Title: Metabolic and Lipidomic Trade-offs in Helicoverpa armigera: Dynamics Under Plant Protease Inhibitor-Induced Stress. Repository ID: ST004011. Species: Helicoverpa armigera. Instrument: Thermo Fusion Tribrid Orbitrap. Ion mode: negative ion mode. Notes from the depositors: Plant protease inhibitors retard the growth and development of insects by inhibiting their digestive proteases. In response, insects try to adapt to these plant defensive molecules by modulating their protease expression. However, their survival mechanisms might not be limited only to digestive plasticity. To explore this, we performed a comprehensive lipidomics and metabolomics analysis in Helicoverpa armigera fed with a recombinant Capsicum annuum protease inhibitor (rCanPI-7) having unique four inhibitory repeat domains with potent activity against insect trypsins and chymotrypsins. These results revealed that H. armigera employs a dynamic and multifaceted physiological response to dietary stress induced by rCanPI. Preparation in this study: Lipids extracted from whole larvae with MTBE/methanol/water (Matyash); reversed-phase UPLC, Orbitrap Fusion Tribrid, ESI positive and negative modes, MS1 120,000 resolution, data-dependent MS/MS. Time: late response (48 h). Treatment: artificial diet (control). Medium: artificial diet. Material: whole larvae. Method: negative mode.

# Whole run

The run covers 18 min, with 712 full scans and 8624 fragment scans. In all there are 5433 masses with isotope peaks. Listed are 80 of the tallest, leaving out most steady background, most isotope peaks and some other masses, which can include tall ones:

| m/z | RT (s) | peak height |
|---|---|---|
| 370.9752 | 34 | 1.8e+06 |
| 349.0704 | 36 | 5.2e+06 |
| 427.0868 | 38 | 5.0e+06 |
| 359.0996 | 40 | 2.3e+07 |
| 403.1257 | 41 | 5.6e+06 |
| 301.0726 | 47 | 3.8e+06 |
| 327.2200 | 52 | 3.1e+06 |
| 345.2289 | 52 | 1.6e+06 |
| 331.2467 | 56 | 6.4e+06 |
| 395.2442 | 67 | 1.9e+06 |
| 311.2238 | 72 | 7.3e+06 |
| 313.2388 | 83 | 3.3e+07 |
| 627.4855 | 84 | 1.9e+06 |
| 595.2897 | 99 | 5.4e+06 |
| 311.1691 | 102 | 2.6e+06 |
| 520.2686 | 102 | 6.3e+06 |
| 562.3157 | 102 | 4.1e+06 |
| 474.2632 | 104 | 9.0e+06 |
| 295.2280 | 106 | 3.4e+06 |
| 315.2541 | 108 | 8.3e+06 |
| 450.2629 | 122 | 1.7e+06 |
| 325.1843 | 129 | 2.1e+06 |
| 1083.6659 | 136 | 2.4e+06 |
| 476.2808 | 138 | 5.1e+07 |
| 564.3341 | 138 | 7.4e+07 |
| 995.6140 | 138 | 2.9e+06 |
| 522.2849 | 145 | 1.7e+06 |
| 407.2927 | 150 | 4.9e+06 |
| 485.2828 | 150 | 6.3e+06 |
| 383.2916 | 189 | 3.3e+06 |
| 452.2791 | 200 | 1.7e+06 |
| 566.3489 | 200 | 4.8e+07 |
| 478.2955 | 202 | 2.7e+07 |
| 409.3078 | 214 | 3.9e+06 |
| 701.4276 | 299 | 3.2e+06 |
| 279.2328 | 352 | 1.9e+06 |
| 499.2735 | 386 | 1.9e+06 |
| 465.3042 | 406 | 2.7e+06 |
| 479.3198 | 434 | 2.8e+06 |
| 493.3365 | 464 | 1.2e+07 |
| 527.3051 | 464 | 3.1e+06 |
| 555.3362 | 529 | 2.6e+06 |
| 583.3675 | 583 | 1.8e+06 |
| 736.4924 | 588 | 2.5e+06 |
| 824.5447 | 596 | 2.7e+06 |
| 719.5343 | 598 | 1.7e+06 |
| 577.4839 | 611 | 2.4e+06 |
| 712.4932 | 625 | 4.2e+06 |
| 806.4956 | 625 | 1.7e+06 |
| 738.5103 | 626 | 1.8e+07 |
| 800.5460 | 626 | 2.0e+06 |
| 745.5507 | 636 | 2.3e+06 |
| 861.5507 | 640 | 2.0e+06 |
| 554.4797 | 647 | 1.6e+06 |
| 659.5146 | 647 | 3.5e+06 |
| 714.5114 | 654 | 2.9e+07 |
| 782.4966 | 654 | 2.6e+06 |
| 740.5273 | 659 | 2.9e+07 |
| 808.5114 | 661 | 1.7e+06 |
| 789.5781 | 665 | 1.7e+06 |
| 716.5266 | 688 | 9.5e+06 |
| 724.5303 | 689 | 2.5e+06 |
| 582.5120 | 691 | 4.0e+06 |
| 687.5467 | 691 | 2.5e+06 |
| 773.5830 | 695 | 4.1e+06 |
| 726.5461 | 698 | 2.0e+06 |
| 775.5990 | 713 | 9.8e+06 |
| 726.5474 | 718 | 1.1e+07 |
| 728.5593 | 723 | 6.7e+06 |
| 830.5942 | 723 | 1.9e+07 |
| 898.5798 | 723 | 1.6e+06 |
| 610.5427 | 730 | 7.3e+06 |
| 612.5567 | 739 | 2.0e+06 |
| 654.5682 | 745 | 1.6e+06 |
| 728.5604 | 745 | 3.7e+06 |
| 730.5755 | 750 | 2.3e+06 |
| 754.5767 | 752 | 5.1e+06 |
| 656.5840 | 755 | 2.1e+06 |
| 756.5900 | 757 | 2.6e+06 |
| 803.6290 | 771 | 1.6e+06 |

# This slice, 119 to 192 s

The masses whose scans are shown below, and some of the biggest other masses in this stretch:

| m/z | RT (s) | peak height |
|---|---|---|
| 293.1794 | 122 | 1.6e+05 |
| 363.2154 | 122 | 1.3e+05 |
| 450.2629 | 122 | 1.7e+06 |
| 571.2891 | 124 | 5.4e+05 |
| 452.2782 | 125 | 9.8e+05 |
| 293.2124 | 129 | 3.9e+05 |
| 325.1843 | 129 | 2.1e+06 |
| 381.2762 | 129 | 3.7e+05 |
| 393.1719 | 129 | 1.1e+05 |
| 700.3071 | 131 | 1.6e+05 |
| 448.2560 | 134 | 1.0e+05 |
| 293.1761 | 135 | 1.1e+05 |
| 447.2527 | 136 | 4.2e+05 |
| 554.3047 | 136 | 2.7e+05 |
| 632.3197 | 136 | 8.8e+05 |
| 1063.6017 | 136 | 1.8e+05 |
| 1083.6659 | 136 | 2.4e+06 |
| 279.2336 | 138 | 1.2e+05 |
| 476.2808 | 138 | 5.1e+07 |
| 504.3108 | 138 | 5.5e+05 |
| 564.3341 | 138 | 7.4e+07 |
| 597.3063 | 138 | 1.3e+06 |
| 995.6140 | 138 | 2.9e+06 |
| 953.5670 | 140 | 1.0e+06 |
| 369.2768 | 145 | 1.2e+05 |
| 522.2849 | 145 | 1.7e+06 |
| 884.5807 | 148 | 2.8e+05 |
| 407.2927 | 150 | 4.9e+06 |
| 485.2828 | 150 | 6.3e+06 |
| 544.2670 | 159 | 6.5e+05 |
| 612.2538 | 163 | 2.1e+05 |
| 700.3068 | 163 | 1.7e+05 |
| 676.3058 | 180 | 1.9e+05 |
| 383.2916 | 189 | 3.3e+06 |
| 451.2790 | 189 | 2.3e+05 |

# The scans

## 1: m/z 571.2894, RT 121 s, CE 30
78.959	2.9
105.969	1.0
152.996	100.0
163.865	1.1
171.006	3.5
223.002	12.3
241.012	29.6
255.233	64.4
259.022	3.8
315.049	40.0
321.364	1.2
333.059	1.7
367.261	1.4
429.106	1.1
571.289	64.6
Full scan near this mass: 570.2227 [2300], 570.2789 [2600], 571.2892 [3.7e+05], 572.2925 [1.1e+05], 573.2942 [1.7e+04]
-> LPI 16:0, C25H49O12P, [M-H]-; lysophosphatidylinositol by its class-specific fragments.
Peak assignments:
- m/z 152.996 C3H6O5P-
- m/z 223.002 C6H8O7P-
- m/z 241.012 C6H10O8P-
- m/z 255.233 C16H31O2-
- m/z 315.049 C9H16O10P-
- m/z 571.289 C25H48O12P- precursor

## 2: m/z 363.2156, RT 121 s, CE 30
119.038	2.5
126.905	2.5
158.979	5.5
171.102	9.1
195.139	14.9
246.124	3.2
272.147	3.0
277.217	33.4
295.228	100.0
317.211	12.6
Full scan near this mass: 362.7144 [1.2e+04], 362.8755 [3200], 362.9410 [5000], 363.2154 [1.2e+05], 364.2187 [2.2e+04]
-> Tentative composition C19H32NaO5-. Another ion of the same compound would help confirm this.
Peak assignments:
- m/z 171.102 C9H15O3-
- m/z 195.139 C12H19O2-
- m/z 277.217 C18H29O2- (CH3NaO3 lost)
- m/z 295.228 C18H31O3- (CHNaO2 lost)
- m/z 317.211 C18H30NaO3- (CH2O2 lost)

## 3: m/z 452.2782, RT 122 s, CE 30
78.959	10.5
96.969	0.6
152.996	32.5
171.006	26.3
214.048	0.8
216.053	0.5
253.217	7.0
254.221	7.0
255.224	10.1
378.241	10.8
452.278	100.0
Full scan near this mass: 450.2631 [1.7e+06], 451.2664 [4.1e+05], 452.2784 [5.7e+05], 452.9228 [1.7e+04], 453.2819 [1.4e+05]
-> Ion formula C21H43NO7P-; adduct and structure open.
Peak assignments:
- m/z 78.959 O3P-
- m/z 152.996 C3H6O5P-
- m/z 171.006 C3H8O6P-
- m/z 253.217 C16H29O2-
- m/z 378.241 C18H37NO5P- (C3H6O2 lost)
- m/z 452.278 C21H43NO7P- precursor

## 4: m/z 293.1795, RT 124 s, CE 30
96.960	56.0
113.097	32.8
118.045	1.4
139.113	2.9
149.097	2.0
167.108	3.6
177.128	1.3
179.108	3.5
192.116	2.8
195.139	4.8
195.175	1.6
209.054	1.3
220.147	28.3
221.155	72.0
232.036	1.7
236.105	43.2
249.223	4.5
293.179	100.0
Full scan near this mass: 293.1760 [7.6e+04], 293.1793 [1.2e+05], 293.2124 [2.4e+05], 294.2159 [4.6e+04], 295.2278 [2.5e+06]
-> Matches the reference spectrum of Myristyl sulfate. Formula C14H30O4S, ion [M-H]-, structure CCCCCCCCCCCCCCOS(=O)(=O)O. Chain, branch and double-bond positions are not determined.
Peak assignments:
- m/z 96.960 HO4S-
- m/z 221.155 C14H21O2-
- m/z 293.179 C14H29O4S- precursor

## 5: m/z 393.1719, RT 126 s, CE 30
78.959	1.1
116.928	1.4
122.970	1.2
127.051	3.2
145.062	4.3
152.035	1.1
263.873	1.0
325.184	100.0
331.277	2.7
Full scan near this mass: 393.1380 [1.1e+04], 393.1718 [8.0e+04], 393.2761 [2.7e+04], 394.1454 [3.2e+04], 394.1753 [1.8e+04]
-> Ion C19H30NaO5S-, likely [M-H+HCOONa]- of C18H30O3S; structure open. Another ion of the same compound would help confirm this.
Peak assignments:
- m/z 325.184 C18H29O3S- (CHNaO2 lost)

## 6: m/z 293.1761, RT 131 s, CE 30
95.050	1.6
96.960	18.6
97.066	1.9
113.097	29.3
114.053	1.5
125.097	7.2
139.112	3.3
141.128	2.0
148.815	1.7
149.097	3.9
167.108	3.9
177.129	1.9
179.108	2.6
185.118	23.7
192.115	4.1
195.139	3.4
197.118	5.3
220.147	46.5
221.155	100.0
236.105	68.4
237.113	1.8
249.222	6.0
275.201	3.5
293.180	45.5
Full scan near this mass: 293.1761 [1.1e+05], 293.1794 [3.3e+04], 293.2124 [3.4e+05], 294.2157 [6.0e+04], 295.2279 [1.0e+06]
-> Ion C17H25O4-, likely [M-H]- of C17H26O4; structure open.
Peak assignments:
- m/z 113.097 C7H13O-
- m/z 125.097 C8H13O-
- m/z 185.118 C10H17O3-
- m/z 197.118 C11H17O3- (C6H8O lost)
- m/z 220.147 C14H20O2-•
- m/z 221.155 C14H21O2- (C3H4O2 lost)
- m/z 236.105 C13H16O4-•
Chance of each structure for C17H26O4 [M-H]-:
- CC(C)(C)C1=CC(O)(CCC(=O)O)C=C(C(C)(C)C)C1=O, p=28%
- (3,5-ditert-butyl-4-hydroxyphenyl) 3-hydroxypropanoate, CC(C)(C)c1cc(OC(=O)CCO)cc(C(C)(C)C)c1O, p=4%
- ethyl 2,5-ditert-butyl-3,4-dihydroxybenzoate, CCOC(=O)c1cc(C(C)(C)C)c(O)c(O)c1C(C)(C)C, p=4%
- not listed, p=64%

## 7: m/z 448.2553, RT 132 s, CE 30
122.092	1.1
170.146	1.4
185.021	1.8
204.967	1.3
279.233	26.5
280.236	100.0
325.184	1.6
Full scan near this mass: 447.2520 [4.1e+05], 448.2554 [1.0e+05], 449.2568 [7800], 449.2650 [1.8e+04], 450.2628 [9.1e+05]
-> Tentative composition C22H40O7P-. What was isolated is the M+1 isotope of that ion.

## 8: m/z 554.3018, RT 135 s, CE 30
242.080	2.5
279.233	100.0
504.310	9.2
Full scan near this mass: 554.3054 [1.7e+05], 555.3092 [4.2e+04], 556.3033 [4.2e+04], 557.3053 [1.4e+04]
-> A weak lead: LPC 18:2, C26H50NO7P, [M+Cl]-.
Peak assignments:
- m/z 279.233 C18H31O2-

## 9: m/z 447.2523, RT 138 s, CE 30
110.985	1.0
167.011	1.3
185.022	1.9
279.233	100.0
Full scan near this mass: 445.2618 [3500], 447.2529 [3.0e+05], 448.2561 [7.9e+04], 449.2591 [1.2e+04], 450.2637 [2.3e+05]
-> [M-H]- of C22H41O7P; a weak lead is CCCCCC=CCC=CCCCCCCCC(=O)OCC(O)COP(=O)(O)OC or something close to it. Likely class: Glycerophospholipids.
Peak assignments:
- m/z 279.233 C18H31O2-

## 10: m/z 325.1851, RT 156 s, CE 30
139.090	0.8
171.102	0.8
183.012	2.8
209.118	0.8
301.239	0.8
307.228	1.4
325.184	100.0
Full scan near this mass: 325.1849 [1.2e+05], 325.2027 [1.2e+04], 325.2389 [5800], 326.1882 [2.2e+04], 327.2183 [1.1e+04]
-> This mass peaks at the same time as that of scan 5, and the two masses fit one molecule, C18H30O3S, as [M-H+HCOONa]- there and [M-H]- here. [M-H]- of C18H30O3S; a weak lead is Dodecylbenzenesulfonic acid, CCCCCCCCCCCCc1ccc(S(=O)(=O)O)cc1 or something close to it. Likely class: Benzene and substituted derivatives. This scan alone may not settle the call.
Peak assignments:
- m/z 171.102 C9H15O3-
- m/z 183.012 C8H7O3S-
- m/z 209.118 C12H17O3-
- m/z 325.184 C18H29O3S- precursor

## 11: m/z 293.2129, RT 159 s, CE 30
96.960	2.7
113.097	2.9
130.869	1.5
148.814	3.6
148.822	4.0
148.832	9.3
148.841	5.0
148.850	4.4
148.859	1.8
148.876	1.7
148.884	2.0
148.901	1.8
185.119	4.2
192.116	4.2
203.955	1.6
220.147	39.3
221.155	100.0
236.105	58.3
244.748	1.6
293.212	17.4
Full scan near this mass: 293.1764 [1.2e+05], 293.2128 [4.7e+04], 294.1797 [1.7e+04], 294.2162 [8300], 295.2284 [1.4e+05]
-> Ion C18H29O3-, likely [M-H]- of C18H30O3; structure open. This scan alone may not settle the call. The spectrum may be mixed.
Peak assignments:
- m/z 185.119 C10H17O3-
- m/z 220.147 C14H20O2-•
- m/z 221.155 C14H21O2- (C4H8O lost)
- m/z 293.212 C18H29O3- precursor

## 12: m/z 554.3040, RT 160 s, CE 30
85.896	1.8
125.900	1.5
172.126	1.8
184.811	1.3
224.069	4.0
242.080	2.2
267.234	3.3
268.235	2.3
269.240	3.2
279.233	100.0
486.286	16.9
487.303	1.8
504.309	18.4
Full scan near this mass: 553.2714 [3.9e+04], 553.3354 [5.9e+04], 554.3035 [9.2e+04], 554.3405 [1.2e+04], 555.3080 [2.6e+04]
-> A weak lead: LPC 18:2, C26H50NO7P, [M+Cl]-. This scan alone may not settle the call.
Peak assignments:
- m/z 279.233 C18H31O2-

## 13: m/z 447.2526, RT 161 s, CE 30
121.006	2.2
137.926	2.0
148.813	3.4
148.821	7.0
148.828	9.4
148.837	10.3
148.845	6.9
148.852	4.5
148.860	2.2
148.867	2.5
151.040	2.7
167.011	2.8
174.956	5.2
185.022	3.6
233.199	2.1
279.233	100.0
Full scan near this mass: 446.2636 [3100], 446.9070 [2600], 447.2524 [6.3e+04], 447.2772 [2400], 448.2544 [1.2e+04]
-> Tentative composition C22H40O7P-.
Peak assignments:
- m/z 279.233 C18H31O2-
Chance of each structure for C22H41O7P [M-H]-:
- CCCCCC=CCC=CCCCCCCCC(=O)OCC(O)COP(=O)(O)OC, p=27%
- CCCCCC=CCC=CCCCCCCCC(=O)OCC(COP(=O)(O)O)OC (in silico), p=4%
- CCCCCC=CCC=CCCCCCCCC(=O)OC(COC)COP(=O)(O)O (in silico), p=3%
- not listed, p=66%

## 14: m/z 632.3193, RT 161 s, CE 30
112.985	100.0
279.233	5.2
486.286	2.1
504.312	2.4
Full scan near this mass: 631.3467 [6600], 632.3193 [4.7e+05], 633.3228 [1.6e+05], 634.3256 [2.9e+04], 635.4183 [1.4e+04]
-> This mass peaks at the same time as that of scan 8, and the two masses fit one molecule, C26H50NO7P, as [M+Cl]- there and [M+CF3COO]- here. Without that clue: Tentative composition C28H52NNaO11P-. Another ion of the same compound would help confirm this.
Peak assignments:
- m/z 112.985 C2H2NaO4-
- m/z 279.233 C18H31O2-

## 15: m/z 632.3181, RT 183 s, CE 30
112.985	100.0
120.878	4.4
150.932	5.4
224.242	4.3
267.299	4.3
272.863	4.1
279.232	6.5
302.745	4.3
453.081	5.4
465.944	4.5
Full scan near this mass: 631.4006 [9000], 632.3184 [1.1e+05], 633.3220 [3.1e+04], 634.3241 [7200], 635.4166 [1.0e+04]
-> This mass peaks at the same time as that of scan 8, and the two masses fit one molecule, C26H50NO7P, as [M+Cl]- there and [M+CF3COO]- here. Going by this scan only: Tentative composition C28H52NNaO11P-. Another ion of the same compound would help confirm this.
Peak assignments:
- m/z 112.985 C2H2NaO4-
- m/z 279.232 C18H31O2-

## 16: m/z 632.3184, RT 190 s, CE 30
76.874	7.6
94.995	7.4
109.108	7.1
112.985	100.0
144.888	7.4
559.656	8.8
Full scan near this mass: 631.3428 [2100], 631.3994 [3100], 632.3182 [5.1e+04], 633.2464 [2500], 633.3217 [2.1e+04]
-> This mass peaks at the same time as that of scan 8, and together they fit one molecule, C26H50NO7P, as [M+Cl]- there and [M+CF3COO]- here. Going by this scan only: Tentative composition C28H52NNaO11P-. Another ion of the same compound would help confirm this.
Peak assignments:
- m/z 112.985 C2H2NaO4-

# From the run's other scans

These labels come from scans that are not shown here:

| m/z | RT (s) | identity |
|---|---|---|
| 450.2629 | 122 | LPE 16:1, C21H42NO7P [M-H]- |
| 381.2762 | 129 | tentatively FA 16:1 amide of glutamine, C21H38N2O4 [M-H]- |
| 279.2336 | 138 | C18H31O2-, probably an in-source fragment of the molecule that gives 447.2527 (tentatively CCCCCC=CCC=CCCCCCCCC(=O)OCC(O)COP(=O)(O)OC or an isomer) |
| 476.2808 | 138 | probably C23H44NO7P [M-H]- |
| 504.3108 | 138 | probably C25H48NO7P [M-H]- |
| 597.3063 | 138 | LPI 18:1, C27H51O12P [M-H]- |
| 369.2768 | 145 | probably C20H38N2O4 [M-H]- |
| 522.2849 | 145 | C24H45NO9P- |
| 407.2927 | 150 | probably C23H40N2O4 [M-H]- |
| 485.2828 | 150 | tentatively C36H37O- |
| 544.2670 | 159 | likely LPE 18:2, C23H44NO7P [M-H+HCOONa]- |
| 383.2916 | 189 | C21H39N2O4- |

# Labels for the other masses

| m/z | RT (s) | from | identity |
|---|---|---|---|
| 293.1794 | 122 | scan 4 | putatively Myristyl sulfate or an isomer, C14H30O4S [M-H]-, usually a lab contaminant |
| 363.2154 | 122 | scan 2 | tentatively C19H32NaO5- |
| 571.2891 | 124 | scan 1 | LPI 16:0, C25H49O12P [M-H]- |
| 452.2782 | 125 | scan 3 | C21H43NO7P- |
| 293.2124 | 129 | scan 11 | probably C18H30O3 [M-H]- (the spectrum may be mixed) |
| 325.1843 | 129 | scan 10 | tentatively Dodecylbenzenesulfonic acid or an isomer, C18H30O3S [M-H]-, usually a lab contaminant |
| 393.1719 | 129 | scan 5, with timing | probably [M-H+HCOONa]- of the molecule that gives 325.1843 (tentatively Dodecylbenzenesulfonic acid or an isomer), usually a lab contaminant |
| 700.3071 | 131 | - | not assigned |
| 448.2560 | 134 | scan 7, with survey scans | probably an isotope peak of 447.2527 |
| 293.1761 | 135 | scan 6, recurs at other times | probably C17H26O4 [M-H]- (perhaps background, or a peak's tail) |
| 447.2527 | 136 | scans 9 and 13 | tentatively CCCCCC=CCC=CCCCCCCCC(=O)OCC(O)COP(=O)(O)OC or an isomer, C22H41O7P [M-H]- |
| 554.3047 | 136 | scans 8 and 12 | tentatively LPC 18:2, C26H50NO7P [M+Cl]- |
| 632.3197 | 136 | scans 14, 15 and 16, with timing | tentatively C28H52NNaO11P-, though it may just be [M+CF3COO]- of the molecule that gives 554.3047 (tentatively LPC 18:2) |
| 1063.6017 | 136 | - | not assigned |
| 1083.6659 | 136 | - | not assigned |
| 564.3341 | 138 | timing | probably [M+HCOO]- of the molecule that gives 554.3047 (tentatively LPC 18:2) |
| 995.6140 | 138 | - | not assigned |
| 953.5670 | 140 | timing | probably [2M-H]- of the molecule that gives 476.2808 (C23H44NO7P) |
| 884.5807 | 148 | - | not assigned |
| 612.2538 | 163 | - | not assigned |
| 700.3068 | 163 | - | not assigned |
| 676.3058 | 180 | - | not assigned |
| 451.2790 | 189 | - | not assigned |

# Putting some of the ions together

- At 129 s, 2 masses probably come from one molecule, tentatively Dodecylbenzenesulfonic acid or an isomer (C18H30O3S), usually a lab contaminant: 325.1843 [M-H]- and 393.1719 [M-H+HCOONa]-.
- At 136 s, 2 masses probably come from one molecule, tentatively CCCCCC=CCC=CCCCCCCCC(=O)OCC(O)COP(=O)(O)OC or an isomer (C22H41O7P): 447.2527 [M-H]- and 279.2336 fragment.
- At 136 s, 2 masses probably come from one molecule, tentatively LPC 18:2 (C26H50NO7P): 554.3047 [M+Cl]- and 564.3341 [M+HCOO]-.
- At 138 s, 2 masses probably come from one molecule, C23H44NO7P: 476.2808 [M-H]- and 953.5670 [2M-H]-.